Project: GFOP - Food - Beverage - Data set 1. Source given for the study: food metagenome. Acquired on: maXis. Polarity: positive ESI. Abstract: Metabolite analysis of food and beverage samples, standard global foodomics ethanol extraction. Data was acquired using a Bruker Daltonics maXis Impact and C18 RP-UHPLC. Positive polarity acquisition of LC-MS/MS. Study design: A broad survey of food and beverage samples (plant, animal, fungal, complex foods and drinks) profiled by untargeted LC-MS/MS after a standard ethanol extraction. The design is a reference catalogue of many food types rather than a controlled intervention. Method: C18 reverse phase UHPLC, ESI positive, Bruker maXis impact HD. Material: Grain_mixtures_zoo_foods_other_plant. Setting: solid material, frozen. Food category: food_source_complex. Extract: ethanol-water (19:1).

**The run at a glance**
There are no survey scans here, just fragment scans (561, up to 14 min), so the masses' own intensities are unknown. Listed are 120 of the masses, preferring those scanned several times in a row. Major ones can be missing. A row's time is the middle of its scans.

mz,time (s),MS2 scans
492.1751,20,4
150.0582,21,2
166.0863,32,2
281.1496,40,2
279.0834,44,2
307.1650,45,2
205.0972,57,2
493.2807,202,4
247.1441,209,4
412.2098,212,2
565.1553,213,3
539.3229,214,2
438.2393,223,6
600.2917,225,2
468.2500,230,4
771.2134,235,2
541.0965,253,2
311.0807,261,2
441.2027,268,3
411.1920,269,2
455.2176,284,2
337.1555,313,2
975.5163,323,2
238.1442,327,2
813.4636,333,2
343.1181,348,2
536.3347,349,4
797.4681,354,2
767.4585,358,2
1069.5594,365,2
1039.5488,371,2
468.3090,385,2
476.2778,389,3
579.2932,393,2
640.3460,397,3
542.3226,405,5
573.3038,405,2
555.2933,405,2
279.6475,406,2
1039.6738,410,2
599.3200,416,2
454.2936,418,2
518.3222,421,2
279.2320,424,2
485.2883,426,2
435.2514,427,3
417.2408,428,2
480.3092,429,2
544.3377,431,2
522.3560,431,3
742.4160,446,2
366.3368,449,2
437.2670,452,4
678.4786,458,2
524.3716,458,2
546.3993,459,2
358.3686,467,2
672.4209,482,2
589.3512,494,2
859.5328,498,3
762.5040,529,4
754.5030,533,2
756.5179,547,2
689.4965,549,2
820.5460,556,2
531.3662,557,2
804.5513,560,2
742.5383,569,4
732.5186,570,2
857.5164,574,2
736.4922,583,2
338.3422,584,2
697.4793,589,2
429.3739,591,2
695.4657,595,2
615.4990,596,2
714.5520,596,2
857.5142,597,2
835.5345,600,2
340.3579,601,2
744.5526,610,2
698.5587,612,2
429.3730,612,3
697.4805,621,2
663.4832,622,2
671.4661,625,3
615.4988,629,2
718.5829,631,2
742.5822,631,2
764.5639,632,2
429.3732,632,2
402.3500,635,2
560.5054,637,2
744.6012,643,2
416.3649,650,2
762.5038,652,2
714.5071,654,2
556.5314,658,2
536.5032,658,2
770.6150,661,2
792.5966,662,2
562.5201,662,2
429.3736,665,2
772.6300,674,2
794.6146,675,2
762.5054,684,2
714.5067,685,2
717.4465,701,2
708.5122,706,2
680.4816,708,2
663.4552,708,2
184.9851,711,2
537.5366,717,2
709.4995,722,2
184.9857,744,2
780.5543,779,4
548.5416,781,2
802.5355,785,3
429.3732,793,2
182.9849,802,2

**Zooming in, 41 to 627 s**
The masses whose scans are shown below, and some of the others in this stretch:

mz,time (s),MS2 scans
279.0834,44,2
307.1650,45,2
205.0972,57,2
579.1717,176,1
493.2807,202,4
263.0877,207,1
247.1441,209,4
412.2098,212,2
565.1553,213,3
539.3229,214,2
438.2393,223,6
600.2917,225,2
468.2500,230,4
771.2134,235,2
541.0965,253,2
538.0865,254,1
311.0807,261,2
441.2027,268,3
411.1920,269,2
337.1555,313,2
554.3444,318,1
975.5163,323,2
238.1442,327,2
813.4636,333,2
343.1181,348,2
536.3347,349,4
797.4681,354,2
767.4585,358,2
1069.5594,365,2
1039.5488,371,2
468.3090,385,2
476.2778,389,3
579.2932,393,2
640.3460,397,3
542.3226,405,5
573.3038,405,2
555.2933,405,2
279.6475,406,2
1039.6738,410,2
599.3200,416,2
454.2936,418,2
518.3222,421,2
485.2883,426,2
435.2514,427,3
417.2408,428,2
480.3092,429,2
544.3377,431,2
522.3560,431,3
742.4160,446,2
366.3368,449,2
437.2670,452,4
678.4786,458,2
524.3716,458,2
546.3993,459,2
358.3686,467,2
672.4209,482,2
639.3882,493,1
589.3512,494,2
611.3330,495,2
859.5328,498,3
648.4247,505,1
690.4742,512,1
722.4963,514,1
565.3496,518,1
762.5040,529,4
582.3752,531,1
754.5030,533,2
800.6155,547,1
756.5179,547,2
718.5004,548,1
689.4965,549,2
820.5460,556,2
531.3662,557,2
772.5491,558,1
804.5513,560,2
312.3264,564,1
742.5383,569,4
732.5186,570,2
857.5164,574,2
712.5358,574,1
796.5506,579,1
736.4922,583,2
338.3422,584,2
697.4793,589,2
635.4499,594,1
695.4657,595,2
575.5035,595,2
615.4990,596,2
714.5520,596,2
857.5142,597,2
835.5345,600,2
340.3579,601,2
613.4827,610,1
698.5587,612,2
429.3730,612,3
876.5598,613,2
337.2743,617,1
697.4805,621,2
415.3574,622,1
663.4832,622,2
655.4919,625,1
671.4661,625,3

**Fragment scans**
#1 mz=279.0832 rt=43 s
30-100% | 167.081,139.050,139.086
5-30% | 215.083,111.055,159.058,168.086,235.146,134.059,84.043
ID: Fragments with one fitting formula: 139.086 C7H11N2O+, 139.050 C6H7N2O2+, 111.055 C5H7N2O+. No formula scored well. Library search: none.

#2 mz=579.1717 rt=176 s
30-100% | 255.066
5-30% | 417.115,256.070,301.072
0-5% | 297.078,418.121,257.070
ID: Ion C27H31O14+, likely [M+H]+ of C27H30O14; structure open. A better scan would help confirm this. Estimated probability 0.88.
Annotated peaks:
  255.066 = C15H11O4+

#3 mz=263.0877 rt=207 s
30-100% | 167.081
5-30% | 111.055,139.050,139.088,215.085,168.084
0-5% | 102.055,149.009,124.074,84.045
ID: Tentatively 3,6-bis(2-methylsulfanylethyl)piperazine-2,5-dione, CSCCC1NC(=O)C(CCSC)NC1=O or a related isomer (C10H18N2O2S2, [M+H]+). Estimated probability 0.67.
Annotated peaks:
  111.055 = C5H7N2O+
  139.050 = C6H7N2O2+
  167.081 = C8H11N2O2+
  215.085 = C9H15N2O2S+

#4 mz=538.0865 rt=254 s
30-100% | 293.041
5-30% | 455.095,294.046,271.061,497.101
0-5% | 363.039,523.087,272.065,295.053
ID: Ranked ion formulas (unconfirmed): C26H17N3NaO9+, score 0.34. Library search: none.

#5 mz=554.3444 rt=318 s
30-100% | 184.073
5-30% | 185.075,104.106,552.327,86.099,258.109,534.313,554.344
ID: Ion C26H53NO9P+, likely [M+H]+ of C26H52NO9P; structure open. Estimated probability 0.95. Likely class: Glycerophospholipids.
Annotated peaks:
  104.106 = C5H14NO+
  184.073 = C5H15NO4P+
  258.109 = C8H21NO6P+
  554.344 = precursor
Candidates for C26H52NO9P [M+H]+, with the chance of each:
  0.09 CC(=O)OC(COCCCCCCCCCCCCCCCC(=O)O)COP(=O)([O-])OCC[N+](C)(C)C
  0.91 other

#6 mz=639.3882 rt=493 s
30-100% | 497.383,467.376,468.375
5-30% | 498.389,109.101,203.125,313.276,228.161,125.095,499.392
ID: Tentative composition C33H60KO9+. This ion alone may not settle the call.

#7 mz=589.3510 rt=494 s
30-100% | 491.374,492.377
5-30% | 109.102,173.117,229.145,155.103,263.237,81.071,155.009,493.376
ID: A weak lead: PA 27:3;O, C30H53O9P, [M+H]+. Estimated probability 0.65.
Annotated peaks:
  109.102 = C8H13+
  173.117 = C9H17O3+
  263.237 = C18H31O+
  491.374 = C30H51O5+

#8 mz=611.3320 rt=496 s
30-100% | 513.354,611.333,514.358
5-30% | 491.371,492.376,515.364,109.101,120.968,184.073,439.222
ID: Elutes with scan 7, and together they fit one molecule, C30H53O9P, as [M+H]+ there and [M+Na]+ here. A weak lead: PA 27:3;O, C30H53O9P, [M+Na]+. Estimated probability 0.85.
Annotated peaks:
  109.101 = C8H13+
  120.968 = C2H2O4P+
  439.222 = C21H37NaO6P+
  491.371 = C28H52NaO5+
  513.354 = C30H50NaO5+
  611.333 = precursor

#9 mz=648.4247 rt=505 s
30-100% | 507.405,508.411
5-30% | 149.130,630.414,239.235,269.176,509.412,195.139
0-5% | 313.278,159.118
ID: A weak lead: PE 28:2;O, C33H62NO9P, [M+H]+. Estimated probability 0.77.
Annotated peaks:
  195.139 = C12H19O2+
  507.405 = C31H55O5+
  630.414 = C33H61NO8P+

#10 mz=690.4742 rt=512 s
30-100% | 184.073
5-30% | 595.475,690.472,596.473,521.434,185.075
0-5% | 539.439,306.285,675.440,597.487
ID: A weak lead: PC 28:2;O, C36H68NO9P, [M+H]+. A better scan would help confirm this. Estimated probability 0.67.
Annotated peaks:
  184.073 = C5H15NO4P+
  521.434 = C29H62O5P+
  690.472 = precursor

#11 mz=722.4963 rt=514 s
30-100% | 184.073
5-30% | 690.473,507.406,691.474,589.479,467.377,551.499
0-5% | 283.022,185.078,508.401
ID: Ion C37H73NO10P+, likely [M+H]+ of C37H72NO10P; structure open. Estimated probability 0.95.
Annotated peaks:
  184.073 = C5H15NO4P+
  507.406 = C31H55O5+
  690.473 = C36H69NO9P+

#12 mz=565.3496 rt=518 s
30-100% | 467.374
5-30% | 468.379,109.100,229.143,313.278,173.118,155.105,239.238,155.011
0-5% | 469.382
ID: Probably PA 25:1;O, C28H53O9P, as [M+H]+. A better scan would help confirm this. Estimated probability 0.71.
Annotated peaks:
  109.100 = C8H13+
  173.118 = C9H17O3+
  229.143 = C12H21O4+
  467.374 = C28H51O5+

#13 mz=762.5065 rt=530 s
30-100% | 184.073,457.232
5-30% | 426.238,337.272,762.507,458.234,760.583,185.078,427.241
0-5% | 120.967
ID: Composition C41H74NNaO8P+; not identified further. Estimated probability 0.93.
Annotated peaks:
  337.272 = C19H38NaO3+
  426.238 = C20H38NNaO5P+
  457.232 = C21H39NaO7P+
  762.507 = precursor

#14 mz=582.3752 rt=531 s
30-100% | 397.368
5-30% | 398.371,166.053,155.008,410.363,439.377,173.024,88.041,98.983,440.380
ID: A weak lead: LPS 22:0, C28H56NO9P, [M+H]+. Estimated probability 0.66.
Annotated peaks:
  397.368 = C25H49O3+
  410.363 = C25H48NO3+
  439.377 = C27H51O4+

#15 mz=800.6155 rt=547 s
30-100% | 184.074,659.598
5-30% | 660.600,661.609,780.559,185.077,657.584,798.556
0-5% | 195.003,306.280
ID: Composition C45H87NO8P+; not identified further. A better scan would help confirm this. Estimated probability 0.94.
Annotated peaks:
  184.074 = C5H15NO4P+
  657.584 = C43H77O4+
  659.598 = C43H79O4+

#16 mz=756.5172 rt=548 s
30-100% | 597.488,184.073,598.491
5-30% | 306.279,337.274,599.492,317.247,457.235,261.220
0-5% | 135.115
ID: A weak lead: PE 36:4;O, C41H74NO9P, [M+H]+. Estimated probability 0.60.
Annotated peaks:
  184.073 = C5H15NO4P+
  306.279 = C20H36NO+
  317.247 = C21H33O2+
  337.274 = C21H37O3+
  457.235 = C23H38O7P+
  597.488 = C39H65O4+

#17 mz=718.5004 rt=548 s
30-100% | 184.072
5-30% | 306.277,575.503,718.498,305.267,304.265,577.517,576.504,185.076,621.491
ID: Tentative composition C38H73NO9P+. Estimated probability 0.79.
Annotated peaks:
  184.072 = C5H15NO4P+
  575.503 = C37H67O4+
  718.498 = precursor

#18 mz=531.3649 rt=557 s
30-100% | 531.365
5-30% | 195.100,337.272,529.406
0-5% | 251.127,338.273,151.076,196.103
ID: Tentative composition C30H52NaO6+.
Annotated peaks:
  151.076 = C9H11O2+
  195.100 = C9H16NaO3+
  337.272 = C19H38NaO3+
  531.365 = precursor

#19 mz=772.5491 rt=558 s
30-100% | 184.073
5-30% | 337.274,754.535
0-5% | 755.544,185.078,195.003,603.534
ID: A weak lead: PC 34:3;O, C42H78NO9P, [M+H]+. This spectrum alone may not be enough to confirm it. Estimated probability 0.50.
Annotated peaks:
  184.073 = C5H15NO4P+
  337.274 = C21H37O3+
  754.535 = C42H77NO8P+

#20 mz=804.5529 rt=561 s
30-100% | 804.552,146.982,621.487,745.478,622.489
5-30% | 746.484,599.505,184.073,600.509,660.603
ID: A weak lead: PC 36:4, C44H80NO8P, [M+Na]+. Estimated probability 0.50.
Annotated peaks:
  146.982 = C2H5NaO4P+
  599.505 = C39H67O4+
  660.603 = C43H80O4+•
  745.478 = C41H71NaO8P+
  804.552 = precursor

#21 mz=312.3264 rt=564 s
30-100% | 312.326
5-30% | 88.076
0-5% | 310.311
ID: Ion C20H42NO+, likely [M+H]+ of C20H41NO; structure open. Estimated probability 0.88.
Annotated peaks:
  88.076 = C4H10NO+
  312.326 = precursor
Candidates for C20H41NO [M+H]+, with the chance of each:
  0.20 4-hexadecylmorpholine, CCCCCCCCCCCCCCCCN1CCOCC1
  0.80 other

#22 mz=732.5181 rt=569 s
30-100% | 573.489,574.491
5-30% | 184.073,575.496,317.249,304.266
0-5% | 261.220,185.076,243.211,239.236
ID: Tentative composition C39H75NO9P+. Estimated probability 0.61.
Annotated peaks:
  184.073 = C5H15NO4P+
  243.211 = C18H27+
  317.249 = C21H33O2+
  573.489 = C37H65O4+

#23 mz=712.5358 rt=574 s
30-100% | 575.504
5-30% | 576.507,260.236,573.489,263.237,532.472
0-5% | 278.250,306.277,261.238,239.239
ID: A weak lead: HexCer 34:3;O3, C40H73NO9, [M+H]+. Estimated probability 0.69.
Annotated peaks:
  260.236 = C18H30N+
  263.237 = C18H31O+
  532.472 = C34H62NO3+
  573.489 = C37H65O4+
  575.504 = C37H67O4+

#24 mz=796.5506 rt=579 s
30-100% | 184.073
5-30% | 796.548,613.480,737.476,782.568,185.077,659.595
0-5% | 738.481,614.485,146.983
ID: Tentative composition C42H80NNaO9P+. Estimated probability 0.64.
Annotated peaks:
  659.595 = C41H80NaO4+
  796.548 = precursor

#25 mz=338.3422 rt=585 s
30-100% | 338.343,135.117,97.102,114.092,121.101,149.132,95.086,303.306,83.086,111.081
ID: A weak lead: FA 22:1 amide, C22H43NO, [M+H]+. Estimated probability 0.50.
Annotated peaks:
  83.086 = C6H11+
  95.086 = C7H11+
  97.102 = C7H13+
  111.081 = C7H11O+
  114.092 = C6H12NO+
  121.101 = C9H13+
  135.117 = C10H15+
  149.132 = C11H17+
  303.306 = C22H39+
  338.343 = precursor

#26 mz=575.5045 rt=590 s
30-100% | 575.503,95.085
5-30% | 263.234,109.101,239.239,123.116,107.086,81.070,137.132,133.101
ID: Tentative composition C37H67O4+. This spectrum alone may not be enough to confirm it. Estimated probability 0.73.
Annotated peaks:
  81.070 = C6H9+
  95.085 = C7H11+
  107.086 = C8H11+
  109.101 = C8H13+
  133.101 = C10H13+
  137.132 = C10H17+
  575.503 = precursor

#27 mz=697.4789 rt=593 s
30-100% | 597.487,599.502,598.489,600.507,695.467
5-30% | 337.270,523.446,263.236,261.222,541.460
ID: A weak lead: PA 36:4, C39H69O8P, [M+H]+. Estimated probability 0.56.
Annotated peaks:
  261.222 = C18H29O+
  263.236 = C18H31O+
  541.460 = C36H61O3+
  597.487 = C39H65O4+
  599.502 = C39H67O4+

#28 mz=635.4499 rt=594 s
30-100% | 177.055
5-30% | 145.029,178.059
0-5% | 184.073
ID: Tentatively COc1cc(C=CC(=O)OCCCCCCCCCCCCCCCCCCCCCCCC(=O)OCC(O)CO)ccc1O or a related isomer (C37H62O8, [M+H]+). Estimated probability 0.52.
Annotated peaks:
  145.029 = C9H5O2+
  177.055 = C10H9O3+
Candidates for C37H62O8 [M+H]+, with the chance of each:
  0.24 COc1cc(C=CC(=O)OCCCCCCCCCCCCCCCCCCCCCCCC(=O)OCC(O)CO)ccc1O
  0.03 COc1cc(C=CC(=O)OCC(O)COC(=O)CCCCCCCCCCCCCCCCCCCCCCCO)ccc1O (in silico)
  0.73 other

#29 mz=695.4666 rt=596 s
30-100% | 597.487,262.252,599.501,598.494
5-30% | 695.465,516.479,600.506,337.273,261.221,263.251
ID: Tentative composition C39H68O8P+.

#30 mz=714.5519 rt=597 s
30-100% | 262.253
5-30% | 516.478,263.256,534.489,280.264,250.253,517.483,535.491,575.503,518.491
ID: A weak lead: HexCer 34:2;O3, C40H75NO9, [M+H]+. Estimated probability 0.53.
Annotated peaks:
  250.253 = C17H32N+
  262.253 = C18H32N+
  280.264 = C18H34NO+
  516.478 = C34H62NO2+
  534.489 = C34H64NO3+
  575.503 = C37H67O4+

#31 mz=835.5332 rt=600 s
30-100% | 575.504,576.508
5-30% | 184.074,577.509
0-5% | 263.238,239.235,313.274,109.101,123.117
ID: A weak lead: PI 34:2, C43H79O13P, [M+H]+. Estimated probability 0.64.
Annotated peaks:
  575.504 = C37H67O4+

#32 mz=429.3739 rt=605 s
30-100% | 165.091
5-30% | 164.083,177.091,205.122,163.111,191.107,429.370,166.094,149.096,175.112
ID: Ion C29H49O2+, likely [M+H]+ of C29H48O2; structure open. Estimated probability 0.73. Likely class: Prenol lipids.
Annotated peaks:
  149.096 = C10H13O+
  163.111 = C11H15O+
  164.083 = C10H12O2+•
  165.091 = C10H13O2+
  175.112 = C12H15O+
  177.091 = C11H13O2+
  191.107 = C12H15O2+
  205.122 = C13H17O2+
  429.370 = precursor

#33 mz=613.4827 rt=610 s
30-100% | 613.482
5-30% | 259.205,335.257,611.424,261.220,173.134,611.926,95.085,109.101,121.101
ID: Composition C39H65O5+; not identified further.

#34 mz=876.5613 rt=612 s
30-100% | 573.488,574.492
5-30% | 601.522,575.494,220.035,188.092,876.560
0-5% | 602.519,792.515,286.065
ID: A weak lead: PI 36:4, C45H79O13P, [M+NH4]+. This ion alone may not settle the call. Estimated probability 0.53.
Annotated peaks:
  188.092 = C8H14NO4+
  573.488 = C37H65O4+
  601.522 = C42H67NO+•
  876.560 = precursor

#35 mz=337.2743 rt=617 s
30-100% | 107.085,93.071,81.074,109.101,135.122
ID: Tentatively Pregnanetriol, CC(O)C1(O)CCC2C3CCC4CC(O)CCC4(C)C3CCC21C (C21H36O3, [M+H]+).

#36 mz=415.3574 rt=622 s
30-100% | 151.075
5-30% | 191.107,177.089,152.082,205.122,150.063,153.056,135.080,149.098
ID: Tentative composition C28H47O2+. Estimated probability 0.87.
Annotated peaks:
  135.080 = C9H11O+
  151.075 = C9H11O2+
  191.107 = C12H15O2+
  205.122 = C13H17O2+
Candidates for C28H46O2 [M+H]+, with the chance of each:
  0.28 CC(C)=CCCC(C)CCCC(C)CCCC1(C)CCc2cc(O)c(C)c(C)c2O1
  0.13 CC(C)=CCCC(C)CCCC(C)CCCC1(C)CCc2c(C)c(O)cc(C)c2O1
  0.59 other

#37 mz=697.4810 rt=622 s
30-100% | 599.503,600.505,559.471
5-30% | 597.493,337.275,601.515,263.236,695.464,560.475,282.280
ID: Ion C39H70O8P+, likely [M+H]+ of C39H69O8P; structure open. Estimated probability 0.96.
Annotated peaks:
  337.275 = C21H37O3+
  559.471 = C36H63O4+
  599.503 = C39H67O4+

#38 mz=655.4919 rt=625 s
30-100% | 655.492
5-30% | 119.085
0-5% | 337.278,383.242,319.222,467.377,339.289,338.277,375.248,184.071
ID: Tentative composition C39H68NaO6+. A better scan would help confirm this.

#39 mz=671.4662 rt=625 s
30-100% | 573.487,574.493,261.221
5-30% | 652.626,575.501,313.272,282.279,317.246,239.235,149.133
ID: Ion C37H68O8P+, likely [M+H]+ of C37H67O8P; structure open.

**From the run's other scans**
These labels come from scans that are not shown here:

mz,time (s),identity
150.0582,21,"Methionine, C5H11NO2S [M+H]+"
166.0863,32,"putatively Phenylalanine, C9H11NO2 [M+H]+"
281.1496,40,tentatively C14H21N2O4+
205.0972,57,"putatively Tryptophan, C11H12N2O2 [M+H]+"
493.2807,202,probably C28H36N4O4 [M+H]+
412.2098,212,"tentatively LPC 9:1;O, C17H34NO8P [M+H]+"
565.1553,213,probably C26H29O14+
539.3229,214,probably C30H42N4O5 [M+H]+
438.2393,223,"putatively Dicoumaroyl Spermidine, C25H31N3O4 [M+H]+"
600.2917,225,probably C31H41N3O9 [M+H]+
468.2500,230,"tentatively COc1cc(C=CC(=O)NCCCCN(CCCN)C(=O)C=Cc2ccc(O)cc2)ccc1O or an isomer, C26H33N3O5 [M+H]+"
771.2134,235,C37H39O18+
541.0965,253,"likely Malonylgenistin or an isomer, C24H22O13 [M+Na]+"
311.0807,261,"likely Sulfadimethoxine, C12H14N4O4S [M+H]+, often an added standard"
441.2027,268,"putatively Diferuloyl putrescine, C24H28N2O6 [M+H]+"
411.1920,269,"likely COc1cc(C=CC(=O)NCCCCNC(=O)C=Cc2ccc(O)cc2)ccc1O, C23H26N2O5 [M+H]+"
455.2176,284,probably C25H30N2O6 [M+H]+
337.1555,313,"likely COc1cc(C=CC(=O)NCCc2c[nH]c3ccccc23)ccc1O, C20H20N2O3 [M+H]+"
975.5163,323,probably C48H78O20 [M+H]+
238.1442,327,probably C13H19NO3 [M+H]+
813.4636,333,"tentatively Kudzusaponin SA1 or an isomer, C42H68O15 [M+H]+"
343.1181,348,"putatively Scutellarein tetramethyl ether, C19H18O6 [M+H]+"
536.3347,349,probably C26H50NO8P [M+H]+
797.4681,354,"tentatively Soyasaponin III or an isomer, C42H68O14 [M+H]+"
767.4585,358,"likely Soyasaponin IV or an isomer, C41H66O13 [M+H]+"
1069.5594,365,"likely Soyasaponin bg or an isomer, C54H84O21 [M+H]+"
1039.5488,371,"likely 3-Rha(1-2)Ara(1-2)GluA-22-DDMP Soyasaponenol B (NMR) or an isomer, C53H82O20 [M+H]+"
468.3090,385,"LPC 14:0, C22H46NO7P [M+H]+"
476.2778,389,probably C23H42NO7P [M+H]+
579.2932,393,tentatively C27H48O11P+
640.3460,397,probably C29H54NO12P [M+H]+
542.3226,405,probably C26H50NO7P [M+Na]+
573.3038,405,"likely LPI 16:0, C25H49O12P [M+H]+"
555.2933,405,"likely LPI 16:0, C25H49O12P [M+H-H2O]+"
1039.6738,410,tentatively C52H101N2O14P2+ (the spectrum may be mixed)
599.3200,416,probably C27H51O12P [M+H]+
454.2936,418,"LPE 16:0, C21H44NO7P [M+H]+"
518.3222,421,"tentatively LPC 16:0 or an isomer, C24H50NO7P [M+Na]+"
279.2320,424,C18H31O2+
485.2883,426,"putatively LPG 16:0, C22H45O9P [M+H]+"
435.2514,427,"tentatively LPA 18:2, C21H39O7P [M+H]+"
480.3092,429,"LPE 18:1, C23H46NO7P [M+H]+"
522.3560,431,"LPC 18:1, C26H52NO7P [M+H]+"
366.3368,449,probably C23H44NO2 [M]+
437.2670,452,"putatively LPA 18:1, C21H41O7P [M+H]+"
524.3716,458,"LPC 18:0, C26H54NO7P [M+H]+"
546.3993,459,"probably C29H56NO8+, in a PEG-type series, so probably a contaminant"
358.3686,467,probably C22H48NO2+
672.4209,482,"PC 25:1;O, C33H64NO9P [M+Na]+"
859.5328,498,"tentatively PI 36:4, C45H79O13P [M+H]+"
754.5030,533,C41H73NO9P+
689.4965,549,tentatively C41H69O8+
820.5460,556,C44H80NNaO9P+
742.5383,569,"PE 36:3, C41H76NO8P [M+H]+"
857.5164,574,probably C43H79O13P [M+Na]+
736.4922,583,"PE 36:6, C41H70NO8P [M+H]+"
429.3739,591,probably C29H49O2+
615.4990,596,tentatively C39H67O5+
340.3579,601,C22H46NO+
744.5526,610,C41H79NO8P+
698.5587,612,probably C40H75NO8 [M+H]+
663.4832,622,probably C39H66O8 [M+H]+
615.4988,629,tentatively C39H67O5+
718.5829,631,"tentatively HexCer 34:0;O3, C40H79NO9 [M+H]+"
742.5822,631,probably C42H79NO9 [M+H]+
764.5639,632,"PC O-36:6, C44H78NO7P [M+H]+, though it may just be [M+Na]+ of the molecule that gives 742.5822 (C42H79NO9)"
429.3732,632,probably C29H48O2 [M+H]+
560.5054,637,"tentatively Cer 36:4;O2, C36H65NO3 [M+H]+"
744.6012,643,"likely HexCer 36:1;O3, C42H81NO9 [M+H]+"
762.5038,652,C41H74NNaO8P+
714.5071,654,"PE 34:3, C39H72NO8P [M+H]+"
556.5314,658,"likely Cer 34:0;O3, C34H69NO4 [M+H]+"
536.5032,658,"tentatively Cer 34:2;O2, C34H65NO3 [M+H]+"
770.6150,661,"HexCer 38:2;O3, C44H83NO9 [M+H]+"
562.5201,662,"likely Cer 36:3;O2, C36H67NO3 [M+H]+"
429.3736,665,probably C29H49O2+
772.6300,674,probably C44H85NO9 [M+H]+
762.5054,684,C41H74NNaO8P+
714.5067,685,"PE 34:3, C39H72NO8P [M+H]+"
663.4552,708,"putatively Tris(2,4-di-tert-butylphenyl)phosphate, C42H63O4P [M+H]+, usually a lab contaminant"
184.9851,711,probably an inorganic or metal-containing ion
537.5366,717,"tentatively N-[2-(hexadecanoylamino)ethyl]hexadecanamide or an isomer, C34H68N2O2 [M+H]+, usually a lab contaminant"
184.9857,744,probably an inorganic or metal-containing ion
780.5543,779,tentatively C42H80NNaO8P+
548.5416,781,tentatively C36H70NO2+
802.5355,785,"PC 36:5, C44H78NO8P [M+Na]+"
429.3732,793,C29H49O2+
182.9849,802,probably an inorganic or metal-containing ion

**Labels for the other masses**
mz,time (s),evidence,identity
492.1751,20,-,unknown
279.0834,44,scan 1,unknown
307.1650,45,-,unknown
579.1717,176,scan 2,probably C27H30O14 [M+H]+
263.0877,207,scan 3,"tentatively 3,6-bis(2-methylsulfanylethyl)piperazine-2,5-dione or an isomer, C10H18N2O2S2 [M+H]+"
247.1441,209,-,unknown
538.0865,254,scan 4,unknown
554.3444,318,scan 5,probably C26H52NO9P [M+H]+
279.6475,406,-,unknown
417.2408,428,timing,probably [M+H-H2O]+ of the molecule that gives 435.2514 (tentatively LPA 18:2)
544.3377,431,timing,probably [M+Na]+ of the molecule that gives 522.3560 (LPC 18:1)
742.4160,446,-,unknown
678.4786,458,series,"probably a PEG-type polymer or detergent, one of a series with steps of C2H4O"
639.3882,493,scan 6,tentatively C33H60KO9+
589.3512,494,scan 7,"tentatively PA 27:3;O, C30H53O9P [M+H]+"
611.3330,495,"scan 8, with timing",probably [M+Na]+ of the molecule that gives 589.3512 (tentatively PA 27:3;O)
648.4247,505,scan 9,"tentatively PE 28:2;O, C33H62NO9P [M+H]+"
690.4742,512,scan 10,"tentatively PC 28:2;O, C36H68NO9P [M+H]+"
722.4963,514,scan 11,probably C37H72NO10P [M+H]+
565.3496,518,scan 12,"likely PA 25:1;O, C28H53O9P [M+H]+"
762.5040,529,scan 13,C41H74NNaO8P+
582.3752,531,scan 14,"tentatively LPS 22:0, C28H56NO9P [M+H]+"
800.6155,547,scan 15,probably C45H87NO8P+
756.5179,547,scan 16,"tentatively PE 36:4;O, C41H74NO9P [M+H]+"
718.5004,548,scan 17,tentatively C38H73NO9P+
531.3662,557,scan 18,tentatively C30H52NaO6+
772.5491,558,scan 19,"tentatively PC 34:3;O, C42H78NO9P [M+H]+"
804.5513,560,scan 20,"tentatively PC 36:4, C44H80NO8P [M+Na]+"
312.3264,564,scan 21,probably C20H41NO [M+H]+
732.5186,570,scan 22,tentatively C39H75NO9P+
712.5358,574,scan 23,"tentatively HexCer 34:3;O3, C40H73NO9 [M+H]+"
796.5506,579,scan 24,tentatively C42H80NNaO9P+
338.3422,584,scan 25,"tentatively FA 22:1 amide, C22H43NO [M+H]+, usually a lab contaminant"
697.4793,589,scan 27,"tentatively PA 36:4, C39H69O8P [M+H]+"
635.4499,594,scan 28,"tentatively COc1cc(C=CC(=O)OCCCCCCCCCCCCCCCCCCCCCCCC(=O)OCC(O)CO)ccc1O or an isomer, C37H62O8 [M+H]+"
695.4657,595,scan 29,tentatively C39H68O8P+
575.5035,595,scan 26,tentatively C37H67O4+
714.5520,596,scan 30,"tentatively HexCer 34:2;O3, C40H75NO9 [M+H]+"
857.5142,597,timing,probably [M+Na]+ of the molecule that gives 835.5345 (tentatively PI 34:2)
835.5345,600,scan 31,"tentatively PI 34:2, C43H79O13P [M+H]+"
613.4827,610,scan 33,probably C39H65O5+
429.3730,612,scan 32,probably C29H48O2 [M+H]+
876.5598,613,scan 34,"tentatively PI 36:4, C45H79O13P [M+NH4]+"
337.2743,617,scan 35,"tentatively Pregnanetriol, C21H36O3 [M+H]+"
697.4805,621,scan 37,probably C39H69O8P [M+H]+
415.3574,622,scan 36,tentatively C28H47O2+
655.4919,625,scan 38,tentatively C39H68NaO6+
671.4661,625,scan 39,probably C37H67O8P [M+H]+
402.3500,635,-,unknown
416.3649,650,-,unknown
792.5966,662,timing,probably [M+Na]+ of the molecule that gives 770.6150 (HexCer 38:2;O3)
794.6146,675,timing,probably [M+Na]+ of the molecule that gives 772.6300 (C44H85NO9)
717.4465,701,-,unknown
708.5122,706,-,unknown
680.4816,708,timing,"probably [M+NH4]+ of the molecule that gives 663.4552 (putatively Tris(2,4-di-tert-butylphenyl)phosphate), usually a lab contaminant"
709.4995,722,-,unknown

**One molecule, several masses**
- At 427 s, 2 masses probably come from one molecule, tentatively LPA 18:2 (C21H39O7P): 435.2514 [M+H]+ and 417.2408 [M+H-H2O]+.
- At 431 s, 2 masses probably come from one molecule, LPC 18:1 (C26H52NO7P): 522.3560 [M+H]+ and 544.3377 [M+Na]+.
- At 494 s, 2 masses probably come from one molecule, tentatively PA 27:3;O (C30H53O9P): 589.3512 [M+H]+ and 611.3330 [M+Na]+.
- At 600 s, 2 masses probably come from one molecule, tentatively PI 34:2 (C43H79O13P): 835.5345 [M+H]+ and 857.5142 [M+Na]+.
- At 661 s, 2 masses probably come from one molecule, HexCer 38:2;O3 (C44H83NO9): 770.6150 [M+H]+ and 792.5966 [M+Na]+.
- At 674 s, 2 masses probably come from one molecule, C44H85NO9: 772.6300 [M+H]+ and 794.6146 [M+Na]+.
- At 708 s, 2 masses probably come from one molecule, putatively Tris(2,4-di-tert-butylphenyl)phosphate (C42H63O4P), usually a lab contaminant: 663.4552 [M+H]+ and 680.4816 [M+NH4]+.